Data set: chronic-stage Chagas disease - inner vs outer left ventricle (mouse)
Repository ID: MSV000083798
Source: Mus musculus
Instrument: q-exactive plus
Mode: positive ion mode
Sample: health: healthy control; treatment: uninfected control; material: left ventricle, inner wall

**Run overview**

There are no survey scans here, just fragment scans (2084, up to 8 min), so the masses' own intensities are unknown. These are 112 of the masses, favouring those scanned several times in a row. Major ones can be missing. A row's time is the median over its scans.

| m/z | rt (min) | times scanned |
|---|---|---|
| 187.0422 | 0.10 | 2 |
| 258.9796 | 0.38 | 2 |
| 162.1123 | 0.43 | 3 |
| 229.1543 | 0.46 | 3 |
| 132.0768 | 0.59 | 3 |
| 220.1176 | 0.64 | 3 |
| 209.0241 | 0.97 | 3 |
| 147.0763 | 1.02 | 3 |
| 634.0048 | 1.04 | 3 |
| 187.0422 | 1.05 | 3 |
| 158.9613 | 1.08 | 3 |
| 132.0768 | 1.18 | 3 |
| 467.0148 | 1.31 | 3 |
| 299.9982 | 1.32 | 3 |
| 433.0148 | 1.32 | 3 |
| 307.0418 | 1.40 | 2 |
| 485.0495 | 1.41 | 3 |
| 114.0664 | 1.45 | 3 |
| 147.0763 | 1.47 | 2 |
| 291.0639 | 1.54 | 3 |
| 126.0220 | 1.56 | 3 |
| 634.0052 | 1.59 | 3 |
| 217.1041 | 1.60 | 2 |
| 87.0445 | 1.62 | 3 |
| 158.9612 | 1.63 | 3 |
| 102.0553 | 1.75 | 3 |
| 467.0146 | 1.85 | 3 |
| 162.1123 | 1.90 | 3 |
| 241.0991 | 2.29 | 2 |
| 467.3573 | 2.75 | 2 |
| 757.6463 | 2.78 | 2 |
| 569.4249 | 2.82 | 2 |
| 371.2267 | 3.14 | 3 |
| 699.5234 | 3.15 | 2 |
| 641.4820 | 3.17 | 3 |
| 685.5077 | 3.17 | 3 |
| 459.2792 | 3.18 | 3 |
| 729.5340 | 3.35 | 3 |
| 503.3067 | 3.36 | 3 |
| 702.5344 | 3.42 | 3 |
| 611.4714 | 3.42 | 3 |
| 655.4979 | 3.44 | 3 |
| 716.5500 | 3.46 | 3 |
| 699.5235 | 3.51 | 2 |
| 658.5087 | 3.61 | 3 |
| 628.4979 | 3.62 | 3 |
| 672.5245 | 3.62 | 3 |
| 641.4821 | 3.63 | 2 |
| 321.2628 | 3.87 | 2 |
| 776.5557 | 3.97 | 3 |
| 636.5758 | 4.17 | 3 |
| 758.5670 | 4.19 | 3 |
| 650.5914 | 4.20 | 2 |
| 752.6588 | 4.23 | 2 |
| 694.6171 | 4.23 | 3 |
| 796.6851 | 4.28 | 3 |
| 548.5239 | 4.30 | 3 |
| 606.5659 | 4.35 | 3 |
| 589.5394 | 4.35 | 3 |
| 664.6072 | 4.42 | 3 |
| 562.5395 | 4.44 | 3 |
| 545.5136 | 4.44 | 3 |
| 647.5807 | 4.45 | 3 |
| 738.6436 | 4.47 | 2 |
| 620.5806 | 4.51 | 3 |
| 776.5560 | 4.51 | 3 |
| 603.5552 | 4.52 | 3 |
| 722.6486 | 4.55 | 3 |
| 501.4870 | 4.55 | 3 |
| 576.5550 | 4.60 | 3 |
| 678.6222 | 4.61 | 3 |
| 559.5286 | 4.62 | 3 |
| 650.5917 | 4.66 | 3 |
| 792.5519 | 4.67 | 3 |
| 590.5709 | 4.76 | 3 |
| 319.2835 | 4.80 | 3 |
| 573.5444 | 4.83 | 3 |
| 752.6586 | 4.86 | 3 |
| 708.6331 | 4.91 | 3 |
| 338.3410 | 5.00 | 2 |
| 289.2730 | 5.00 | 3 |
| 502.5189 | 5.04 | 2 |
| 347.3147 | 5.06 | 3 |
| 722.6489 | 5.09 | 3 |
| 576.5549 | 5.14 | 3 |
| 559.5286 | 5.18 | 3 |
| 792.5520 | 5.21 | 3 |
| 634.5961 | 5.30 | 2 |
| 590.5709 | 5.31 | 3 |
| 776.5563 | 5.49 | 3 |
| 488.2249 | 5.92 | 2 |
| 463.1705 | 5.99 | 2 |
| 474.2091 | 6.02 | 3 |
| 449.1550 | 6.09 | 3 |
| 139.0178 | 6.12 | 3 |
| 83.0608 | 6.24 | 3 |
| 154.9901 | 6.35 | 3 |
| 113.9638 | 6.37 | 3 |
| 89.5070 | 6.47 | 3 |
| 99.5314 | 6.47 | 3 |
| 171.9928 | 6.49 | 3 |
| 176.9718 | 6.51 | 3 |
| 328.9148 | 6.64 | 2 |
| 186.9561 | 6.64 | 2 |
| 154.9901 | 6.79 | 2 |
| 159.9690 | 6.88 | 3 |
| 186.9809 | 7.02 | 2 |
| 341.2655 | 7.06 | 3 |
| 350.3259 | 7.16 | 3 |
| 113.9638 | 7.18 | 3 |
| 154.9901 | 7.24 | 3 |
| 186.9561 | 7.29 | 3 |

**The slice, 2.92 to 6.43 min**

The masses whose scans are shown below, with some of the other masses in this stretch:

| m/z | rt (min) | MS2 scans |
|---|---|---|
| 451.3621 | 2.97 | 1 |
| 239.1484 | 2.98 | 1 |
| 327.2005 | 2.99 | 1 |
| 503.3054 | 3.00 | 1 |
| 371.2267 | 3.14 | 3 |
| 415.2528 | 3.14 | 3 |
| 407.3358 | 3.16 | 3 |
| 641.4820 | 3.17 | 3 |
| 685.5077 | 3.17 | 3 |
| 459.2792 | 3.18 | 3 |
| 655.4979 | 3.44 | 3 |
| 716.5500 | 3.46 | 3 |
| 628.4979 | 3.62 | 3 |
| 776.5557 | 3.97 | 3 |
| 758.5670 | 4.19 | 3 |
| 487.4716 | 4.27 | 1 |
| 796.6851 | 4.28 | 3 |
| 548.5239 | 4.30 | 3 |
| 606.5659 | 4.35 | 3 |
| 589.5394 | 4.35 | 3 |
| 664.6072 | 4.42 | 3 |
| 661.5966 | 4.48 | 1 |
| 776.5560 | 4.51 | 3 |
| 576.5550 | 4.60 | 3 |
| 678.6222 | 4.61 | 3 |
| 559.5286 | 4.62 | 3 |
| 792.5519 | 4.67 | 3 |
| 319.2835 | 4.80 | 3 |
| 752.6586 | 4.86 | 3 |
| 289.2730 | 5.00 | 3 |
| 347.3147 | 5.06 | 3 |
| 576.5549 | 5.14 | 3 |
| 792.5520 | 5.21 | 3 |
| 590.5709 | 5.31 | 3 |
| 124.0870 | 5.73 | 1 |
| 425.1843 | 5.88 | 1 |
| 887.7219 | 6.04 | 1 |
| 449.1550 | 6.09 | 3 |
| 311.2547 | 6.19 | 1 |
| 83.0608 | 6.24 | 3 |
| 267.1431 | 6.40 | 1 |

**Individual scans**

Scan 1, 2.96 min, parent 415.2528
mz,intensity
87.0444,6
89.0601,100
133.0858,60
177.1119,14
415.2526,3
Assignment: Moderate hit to Nonaethylene glycol, C(COCCOCCOCCOCCOCCO)OCCOCCOCCO; C18H38O10 as [M+H]+. The formula is firmer than the structure.
Peak assignments: 415.2526 precursor; 89.0601 C4H9O2+; 87.0444 C4H7O2+

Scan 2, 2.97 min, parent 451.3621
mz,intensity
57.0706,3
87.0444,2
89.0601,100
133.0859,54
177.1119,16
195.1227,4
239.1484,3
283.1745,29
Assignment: Likely formula C24H50O7 ([M+H]+, ion C24H51O7+). Estimated probability 0.94.
Chance of each structure for C24H50O7 [M+H]+: Hexaethylene glycol monododecyl ether, CCCCCCCCCCCCOCCOCCOCCOCCOCCOCCO, p=28%; CCCCCCCCCCC(C)OCCOCCOCCOCCOCCOCCO (in silico), p=6%; none of these, p=66%
Peak assignments: 283.1745 C12H27O7+

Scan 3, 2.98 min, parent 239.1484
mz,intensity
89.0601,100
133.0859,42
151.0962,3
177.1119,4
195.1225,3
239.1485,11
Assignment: Composition C10H23O6+; not identified further. Estimated probability 1.00. Likely class: Organooxygen compounds.
Peak assignments: 239.1485 precursor; 89.0601 C4H9O2+

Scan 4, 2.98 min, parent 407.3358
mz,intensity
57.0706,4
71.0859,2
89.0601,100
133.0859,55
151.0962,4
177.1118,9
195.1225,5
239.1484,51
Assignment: C22H46O6, seen as [M+H]+. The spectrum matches Laureth-5, C(COCCOCCCCCCCCCCCC)OCCOCCOCCO (MSI level 2). Chain, branch and double-bond positions are not determined.
Peak assignments: 239.1484 C10H23O6+; 195.1225 C8H19O5+; 151.0962 C6H15O4+; 71.0859 C5H11+; 57.0706 C4H9+

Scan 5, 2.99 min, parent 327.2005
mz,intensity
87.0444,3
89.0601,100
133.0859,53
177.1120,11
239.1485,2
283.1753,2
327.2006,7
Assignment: Composition C14H31O8+; not identified further. Estimated probability 1.00.
Peak assignments: 327.2006 precursor; 89.0601 C4H9O2+

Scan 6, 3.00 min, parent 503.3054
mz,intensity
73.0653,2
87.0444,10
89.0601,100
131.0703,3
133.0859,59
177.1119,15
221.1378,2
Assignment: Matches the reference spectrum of undecaethylene glycol. Formula C22H46O12, ion [M+H]+, structure OCCOCCOCCOCCOCCOCCOCCOCCOCCOCCOCCO.
Peak assignments: 221.1378 C10H21O5+ (piece *CCOCCOCCOCCOCCO); 131.0703 C6H11O3+; 89.0601 C4H9O2+ (piece *CCOCCO); 87.0444 C4H7O2+

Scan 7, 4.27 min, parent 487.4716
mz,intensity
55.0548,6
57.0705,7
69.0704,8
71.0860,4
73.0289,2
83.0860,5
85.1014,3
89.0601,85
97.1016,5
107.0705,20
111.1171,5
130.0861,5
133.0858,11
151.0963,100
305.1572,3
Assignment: [M+H]+ of C30H62O4; a weak lead is 2-[2-(2-tetracosoxyethoxy)ethoxy]ethanol, CCCCCCCCCCCCCCCCCCCCCCCCOCCOCCOCCO or something close to it. Estimated probability 0.50.
Chance of each structure for C30H62O4 [M+H]+: 2-[2-(2-tetracosoxyethoxy)ethoxy]ethanol, CCCCCCCCCCCCCCCCCCCCCCCCOCCOCCOCCO, p=39%; 1-[2-[2-(2-dodecoxyethoxy)ethoxy]ethoxy]dodecane, CCCCCCCCCCCCOCCOCCOCCOCCCCCCCCCCCC, p=23%; 1-[2-[2-(2-octoxyethoxy)ethoxy]ethoxy]hexadecane, CCCCCCCCCCCCCCCCOCCOCCOCCOCCCCCCCC, p=3%; none of these, p=35%
Peak assignments: 151.0963 C6H15O4+; 111.1171 C8H15+; 107.0705 C4H11O3+; 97.1016 C7H13+; 83.0860 C6H11+; 69.0704 C5H9+; 57.0705 C4H9+; 55.0548 C4H7+

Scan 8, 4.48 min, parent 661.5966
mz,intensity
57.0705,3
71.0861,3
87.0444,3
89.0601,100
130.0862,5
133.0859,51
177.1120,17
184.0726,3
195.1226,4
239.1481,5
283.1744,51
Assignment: Small ions: 130.0862 C6H12NO2+, 89.0601 C4H9O2+. Often a marker: 89.0601 (polyethylene glycol unit); isomers are possible. No confident formula. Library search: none.

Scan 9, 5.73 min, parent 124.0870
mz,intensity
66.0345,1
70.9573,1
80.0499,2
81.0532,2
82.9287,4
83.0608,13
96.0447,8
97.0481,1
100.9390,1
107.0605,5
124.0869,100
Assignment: Composition C6H10N3+; not identified further. A better scan would help confirm this. Estimated probability 0.98.
Peak assignments: 124.0869 precursor; 107.0605 C6H7N2+ loss of NH3; 83.0608 C4H7N2+ loss of C2H3N; 80.0499 C5H6N+ loss of CH4N2

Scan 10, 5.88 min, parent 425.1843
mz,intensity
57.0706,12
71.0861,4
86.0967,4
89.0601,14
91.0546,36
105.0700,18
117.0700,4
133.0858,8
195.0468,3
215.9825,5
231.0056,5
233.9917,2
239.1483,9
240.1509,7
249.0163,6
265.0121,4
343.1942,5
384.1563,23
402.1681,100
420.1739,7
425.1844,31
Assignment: Small ions: 105.0700 C8H9+, 91.0546 C7H7+, 89.0601 C4H9O2+, 57.0706 C4H9+. Often a marker: 91.0546 (benzyl or tropylium); isomers are possible. No confident formula. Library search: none.

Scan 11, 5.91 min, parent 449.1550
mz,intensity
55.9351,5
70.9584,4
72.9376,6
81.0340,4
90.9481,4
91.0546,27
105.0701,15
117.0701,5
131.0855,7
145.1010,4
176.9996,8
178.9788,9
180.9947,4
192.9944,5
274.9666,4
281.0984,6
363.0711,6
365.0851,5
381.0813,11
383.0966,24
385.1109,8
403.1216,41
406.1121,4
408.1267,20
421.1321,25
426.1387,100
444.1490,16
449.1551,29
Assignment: Small ions: 131.0855 C10H11+, 117.0701 C9H9+, 105.0701 C8H9+, 91.0546 C7H7+. Often a marker: 91.0546 (benzyl or tropylium); isomers are possible. No confident formula. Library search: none.

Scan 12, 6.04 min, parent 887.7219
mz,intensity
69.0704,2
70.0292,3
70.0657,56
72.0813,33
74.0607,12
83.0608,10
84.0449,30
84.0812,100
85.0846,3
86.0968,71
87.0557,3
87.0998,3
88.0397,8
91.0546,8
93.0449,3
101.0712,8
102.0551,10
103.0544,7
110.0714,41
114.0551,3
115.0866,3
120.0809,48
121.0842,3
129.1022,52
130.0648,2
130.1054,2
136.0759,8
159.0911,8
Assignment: Small ions: 136.0759 C8H10NO+, 129.1022 C6H13N2O+, 120.0809 C8H10N+, 110.0714 C5H8N3+, 103.0544 C8H7+, 102.0551 C4H8NO2+, 101.0712 C4H9N2O+, 91.0546 C7H7+, 88.0397 C3H6NO2+, 86.0968 C5H12N+, 84.0812 C5H10N+, 84.0449 C4H6NO+, 83.0608 C4H7N2+, 74.0607 C3H8NO+, 72.0813 C4H10N+, 70.0657 C4H8N+. Often a marker: 120.0809 (phenylalanine immonium), 110.0714 (histidine immonium), 86.0968 (leucine or isoleucine immonium); isomers are possible. No confident formula. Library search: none.

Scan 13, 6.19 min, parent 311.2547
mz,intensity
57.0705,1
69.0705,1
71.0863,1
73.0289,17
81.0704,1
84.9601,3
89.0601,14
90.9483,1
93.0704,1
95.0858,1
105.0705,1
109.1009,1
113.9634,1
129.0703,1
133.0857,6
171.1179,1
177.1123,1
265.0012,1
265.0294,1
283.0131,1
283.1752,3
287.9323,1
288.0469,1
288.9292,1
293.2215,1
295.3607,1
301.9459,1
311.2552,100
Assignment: Best ion formula, uncertain: C17H36NaO3+. Estimated probability 0.58.
Peak assignments: 311.2552 precursor; 109.1009 C8H13+; 95.0858 C7H11+; 93.0704 C7H9+; 81.0704 C6H9+; 73.0289 C3H5O2+; 69.0705 C5H9+; 57.0705 C4H9+

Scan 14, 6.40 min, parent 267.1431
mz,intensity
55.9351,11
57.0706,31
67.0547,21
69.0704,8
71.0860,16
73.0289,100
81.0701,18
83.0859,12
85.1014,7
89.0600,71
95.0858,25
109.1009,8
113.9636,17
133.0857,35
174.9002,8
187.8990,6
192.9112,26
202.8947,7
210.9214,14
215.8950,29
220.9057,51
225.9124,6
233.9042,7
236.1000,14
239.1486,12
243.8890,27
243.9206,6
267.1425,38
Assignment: Likely formula C11H22O7 ([M+H]+, ion C11H23O7+). Estimated probability 0.86.
Chance of each structure for C11H22O7 [M+H]+: O=COCCOCCOCCOCCOCCO (in silico), p=21%; none of these, p=79%
Peak assignments: 267.1425 precursor; 239.1486 C10H23O6+ loss of CO; 109.1009 C8H13+; 95.0858 C7H11+; 89.0600 C4H9O2+; 85.1014 C6H13+; 83.0859 C6H11+; 81.0701 C6H9+; 73.0289 C3H5O2+; 71.0860 C5H11+; 69.0704 C5H9+; 67.0547 C5H7+; 57.0706 C4H9+

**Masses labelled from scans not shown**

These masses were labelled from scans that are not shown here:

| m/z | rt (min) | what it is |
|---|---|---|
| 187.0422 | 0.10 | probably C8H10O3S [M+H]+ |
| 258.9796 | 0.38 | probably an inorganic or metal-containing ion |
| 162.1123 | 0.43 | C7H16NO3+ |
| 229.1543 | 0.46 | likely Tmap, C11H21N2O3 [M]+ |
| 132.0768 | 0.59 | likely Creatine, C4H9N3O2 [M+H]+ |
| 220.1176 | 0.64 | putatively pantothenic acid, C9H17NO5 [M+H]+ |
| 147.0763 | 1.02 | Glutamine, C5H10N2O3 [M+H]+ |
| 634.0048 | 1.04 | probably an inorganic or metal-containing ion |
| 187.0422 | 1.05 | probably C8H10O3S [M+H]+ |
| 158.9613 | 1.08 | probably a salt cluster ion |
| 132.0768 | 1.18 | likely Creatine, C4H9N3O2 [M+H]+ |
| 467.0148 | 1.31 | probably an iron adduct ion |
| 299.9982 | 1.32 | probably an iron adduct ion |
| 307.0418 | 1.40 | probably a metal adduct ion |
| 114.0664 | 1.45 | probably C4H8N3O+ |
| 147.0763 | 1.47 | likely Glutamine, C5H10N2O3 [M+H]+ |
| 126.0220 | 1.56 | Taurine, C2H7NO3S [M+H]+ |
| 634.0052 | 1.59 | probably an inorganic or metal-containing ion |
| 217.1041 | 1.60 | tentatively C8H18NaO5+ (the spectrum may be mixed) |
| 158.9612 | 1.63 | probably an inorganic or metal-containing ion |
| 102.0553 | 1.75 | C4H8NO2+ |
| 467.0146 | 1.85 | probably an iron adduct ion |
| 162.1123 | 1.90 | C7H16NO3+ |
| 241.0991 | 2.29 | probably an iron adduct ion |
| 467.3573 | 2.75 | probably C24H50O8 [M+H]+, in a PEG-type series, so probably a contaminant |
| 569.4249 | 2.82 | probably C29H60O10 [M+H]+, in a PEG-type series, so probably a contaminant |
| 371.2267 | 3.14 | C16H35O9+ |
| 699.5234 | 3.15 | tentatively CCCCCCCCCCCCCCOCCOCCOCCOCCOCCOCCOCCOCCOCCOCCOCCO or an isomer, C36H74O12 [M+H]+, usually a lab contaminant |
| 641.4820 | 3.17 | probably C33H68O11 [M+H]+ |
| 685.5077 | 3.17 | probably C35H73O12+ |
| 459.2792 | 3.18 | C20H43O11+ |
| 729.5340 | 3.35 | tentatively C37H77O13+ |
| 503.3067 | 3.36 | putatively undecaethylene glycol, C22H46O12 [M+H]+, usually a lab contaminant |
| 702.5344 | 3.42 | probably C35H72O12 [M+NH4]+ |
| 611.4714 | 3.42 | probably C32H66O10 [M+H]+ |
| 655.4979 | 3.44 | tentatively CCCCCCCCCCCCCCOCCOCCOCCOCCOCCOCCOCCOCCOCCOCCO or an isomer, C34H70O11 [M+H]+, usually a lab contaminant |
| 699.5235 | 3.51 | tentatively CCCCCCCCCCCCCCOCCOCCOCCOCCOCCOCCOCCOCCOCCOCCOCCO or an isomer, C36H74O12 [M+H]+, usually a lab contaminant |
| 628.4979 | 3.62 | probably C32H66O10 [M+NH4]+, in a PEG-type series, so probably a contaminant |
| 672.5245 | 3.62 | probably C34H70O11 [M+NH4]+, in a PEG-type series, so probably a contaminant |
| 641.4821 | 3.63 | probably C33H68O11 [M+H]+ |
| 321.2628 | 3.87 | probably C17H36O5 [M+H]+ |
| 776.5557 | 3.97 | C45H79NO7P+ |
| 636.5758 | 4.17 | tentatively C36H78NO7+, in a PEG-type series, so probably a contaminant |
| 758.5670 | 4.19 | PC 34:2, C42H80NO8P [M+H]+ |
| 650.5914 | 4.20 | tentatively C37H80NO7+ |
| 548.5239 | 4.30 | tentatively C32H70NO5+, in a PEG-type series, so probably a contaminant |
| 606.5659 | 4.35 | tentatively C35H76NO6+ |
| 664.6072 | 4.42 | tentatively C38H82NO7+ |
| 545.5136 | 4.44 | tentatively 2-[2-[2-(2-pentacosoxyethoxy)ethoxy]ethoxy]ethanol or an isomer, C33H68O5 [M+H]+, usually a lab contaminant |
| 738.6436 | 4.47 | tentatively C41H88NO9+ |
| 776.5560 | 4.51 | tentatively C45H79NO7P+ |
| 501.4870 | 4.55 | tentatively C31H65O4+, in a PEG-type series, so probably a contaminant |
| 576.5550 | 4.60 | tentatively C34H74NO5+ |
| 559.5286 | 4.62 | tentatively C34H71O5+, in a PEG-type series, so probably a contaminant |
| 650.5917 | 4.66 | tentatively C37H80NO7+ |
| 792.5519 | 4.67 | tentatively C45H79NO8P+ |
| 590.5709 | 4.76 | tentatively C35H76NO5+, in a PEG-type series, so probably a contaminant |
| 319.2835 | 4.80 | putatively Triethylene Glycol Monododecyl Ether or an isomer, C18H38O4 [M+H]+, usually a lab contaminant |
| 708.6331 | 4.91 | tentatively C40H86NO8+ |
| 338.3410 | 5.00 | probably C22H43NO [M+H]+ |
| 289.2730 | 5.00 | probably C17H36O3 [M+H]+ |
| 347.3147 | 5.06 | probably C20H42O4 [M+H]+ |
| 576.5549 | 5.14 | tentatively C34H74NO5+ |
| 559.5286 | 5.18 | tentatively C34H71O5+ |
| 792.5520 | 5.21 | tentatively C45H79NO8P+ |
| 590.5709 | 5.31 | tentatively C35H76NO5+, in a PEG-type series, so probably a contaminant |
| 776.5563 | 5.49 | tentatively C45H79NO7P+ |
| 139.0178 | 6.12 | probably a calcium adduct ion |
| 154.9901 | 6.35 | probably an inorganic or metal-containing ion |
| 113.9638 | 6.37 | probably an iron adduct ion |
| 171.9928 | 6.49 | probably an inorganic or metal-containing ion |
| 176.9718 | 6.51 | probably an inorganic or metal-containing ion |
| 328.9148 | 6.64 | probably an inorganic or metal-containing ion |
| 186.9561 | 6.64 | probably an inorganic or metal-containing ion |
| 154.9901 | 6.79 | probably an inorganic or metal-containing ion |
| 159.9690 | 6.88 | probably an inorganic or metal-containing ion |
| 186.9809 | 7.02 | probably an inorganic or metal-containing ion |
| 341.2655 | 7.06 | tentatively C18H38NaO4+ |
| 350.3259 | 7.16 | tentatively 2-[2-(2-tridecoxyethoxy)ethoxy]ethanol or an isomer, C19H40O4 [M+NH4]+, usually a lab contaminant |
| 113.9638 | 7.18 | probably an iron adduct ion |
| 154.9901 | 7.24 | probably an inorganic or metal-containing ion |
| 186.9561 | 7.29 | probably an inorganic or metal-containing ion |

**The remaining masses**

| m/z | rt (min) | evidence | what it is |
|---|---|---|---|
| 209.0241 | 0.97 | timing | probably [M+Na]+ of the molecule that gives 187.0422 (C8H10O3S) |
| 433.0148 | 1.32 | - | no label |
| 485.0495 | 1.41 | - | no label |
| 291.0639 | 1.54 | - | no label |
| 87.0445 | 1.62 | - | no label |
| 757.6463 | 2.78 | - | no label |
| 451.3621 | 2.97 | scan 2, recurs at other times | probably C24H50O7 [M+H]+ (perhaps background, or a peak's tail) |
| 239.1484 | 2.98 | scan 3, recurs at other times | C10H23O6+ (perhaps background, or a peak's tail) |
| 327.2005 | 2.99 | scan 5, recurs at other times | C14H31O8+ (perhaps background, or a peak's tail) |
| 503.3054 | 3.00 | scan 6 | putatively undecaethylene glycol, C22H46O12 [M+H]+, usually a lab contaminant |
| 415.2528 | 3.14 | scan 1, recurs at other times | tentatively Nonaethylene glycol or an isomer, C18H38O10 [M+H]+, usually a lab contaminant (perhaps background, or a peak's tail) |
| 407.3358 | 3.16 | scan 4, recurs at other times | putatively Laureth-5 or an isomer, C22H46O6 [M+H]+, usually a lab contaminant (perhaps background, or a peak's tail) |
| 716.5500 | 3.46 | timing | probably [M+NH4]+ of the molecule that gives 699.5235 (C36H74O12), usually a lab contaminant |
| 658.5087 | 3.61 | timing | probably [M+NH4]+ of the molecule that gives 641.4821 (C33H68O11) |
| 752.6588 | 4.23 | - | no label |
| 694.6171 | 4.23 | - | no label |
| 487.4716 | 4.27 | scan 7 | tentatively 2-[2-(2-tetracosoxyethoxy)ethoxy]ethanol or an isomer, C30H62O4 [M+H]+, usually a lab contaminant |
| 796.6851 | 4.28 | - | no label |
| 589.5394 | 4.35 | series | probably a PEG-type polymer or detergent, in a series 44.026 Da apart in neutral mass |
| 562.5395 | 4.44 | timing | probably [M+NH4]+ of the molecule that gives 545.5136 (C33H68O5), usually a lab contaminant |
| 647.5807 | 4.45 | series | probably a PEG-type polymer or detergent, in a series 44.026 Da apart in neutral mass |
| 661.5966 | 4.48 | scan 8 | no label |
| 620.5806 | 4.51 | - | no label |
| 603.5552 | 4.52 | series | probably a PEG-type polymer or detergent, in a series 44.026 Da apart in neutral mass |
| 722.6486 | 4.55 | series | probably a PEG-type polymer or detergent, in a series 44.026 Da apart in neutral mass |
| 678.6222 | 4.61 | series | probably a PEG-type polymer or detergent, in a series 44.026 Da apart in neutral mass |
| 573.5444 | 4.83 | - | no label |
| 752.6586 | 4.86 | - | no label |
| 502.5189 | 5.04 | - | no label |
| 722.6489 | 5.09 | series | probably a PEG-type polymer or detergent, in a series 44.026 Da apart in neutral mass |
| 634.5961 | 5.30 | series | probably a PEG-type polymer or detergent, in a series 44.026 Da apart in neutral mass |
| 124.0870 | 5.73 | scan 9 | probably C6H10N3+ |
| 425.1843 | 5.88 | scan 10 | no label |
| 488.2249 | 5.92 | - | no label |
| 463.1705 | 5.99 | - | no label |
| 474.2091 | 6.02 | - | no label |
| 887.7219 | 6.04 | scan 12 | no label |
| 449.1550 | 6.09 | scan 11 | no label |
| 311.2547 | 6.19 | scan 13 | tentatively C17H36NaO3+ |
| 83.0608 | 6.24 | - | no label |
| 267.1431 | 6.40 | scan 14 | probably C11H22O7 [M+H]+ |
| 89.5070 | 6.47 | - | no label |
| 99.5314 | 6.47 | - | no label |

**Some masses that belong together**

- At 1.05 min, 2 masses probably come from one molecule, C8H10O3S: 187.0422 [M+H]+ and 209.0241 [M+Na]+.
- At 3.51 min, 2 masses probably come from one molecule, tentatively CCCCCCCCCCCCCCOCCOCCOCCOCCOCCOCCOCCOCCOCCOCCOCCO or an isomer (C36H74O12), usually a lab contaminant: 699.5235 [M+H]+ and 716.5500 [M+NH4]+.
- At 3.63 min, 2 masses probably come from one molecule, C33H68O11: 641.4821 [M+H]+ and 658.5087 [M+NH4]+.
- At 4.44 min, 2 masses probably come from one molecule, tentatively 2-[2-[2-(2-pentacosoxyethoxy)ethoxy]ethoxy]ethanol or an isomer (C33H68O5), usually a lab contaminant: 545.5136 [M+H]+ and 562.5395 [M+NH4]+.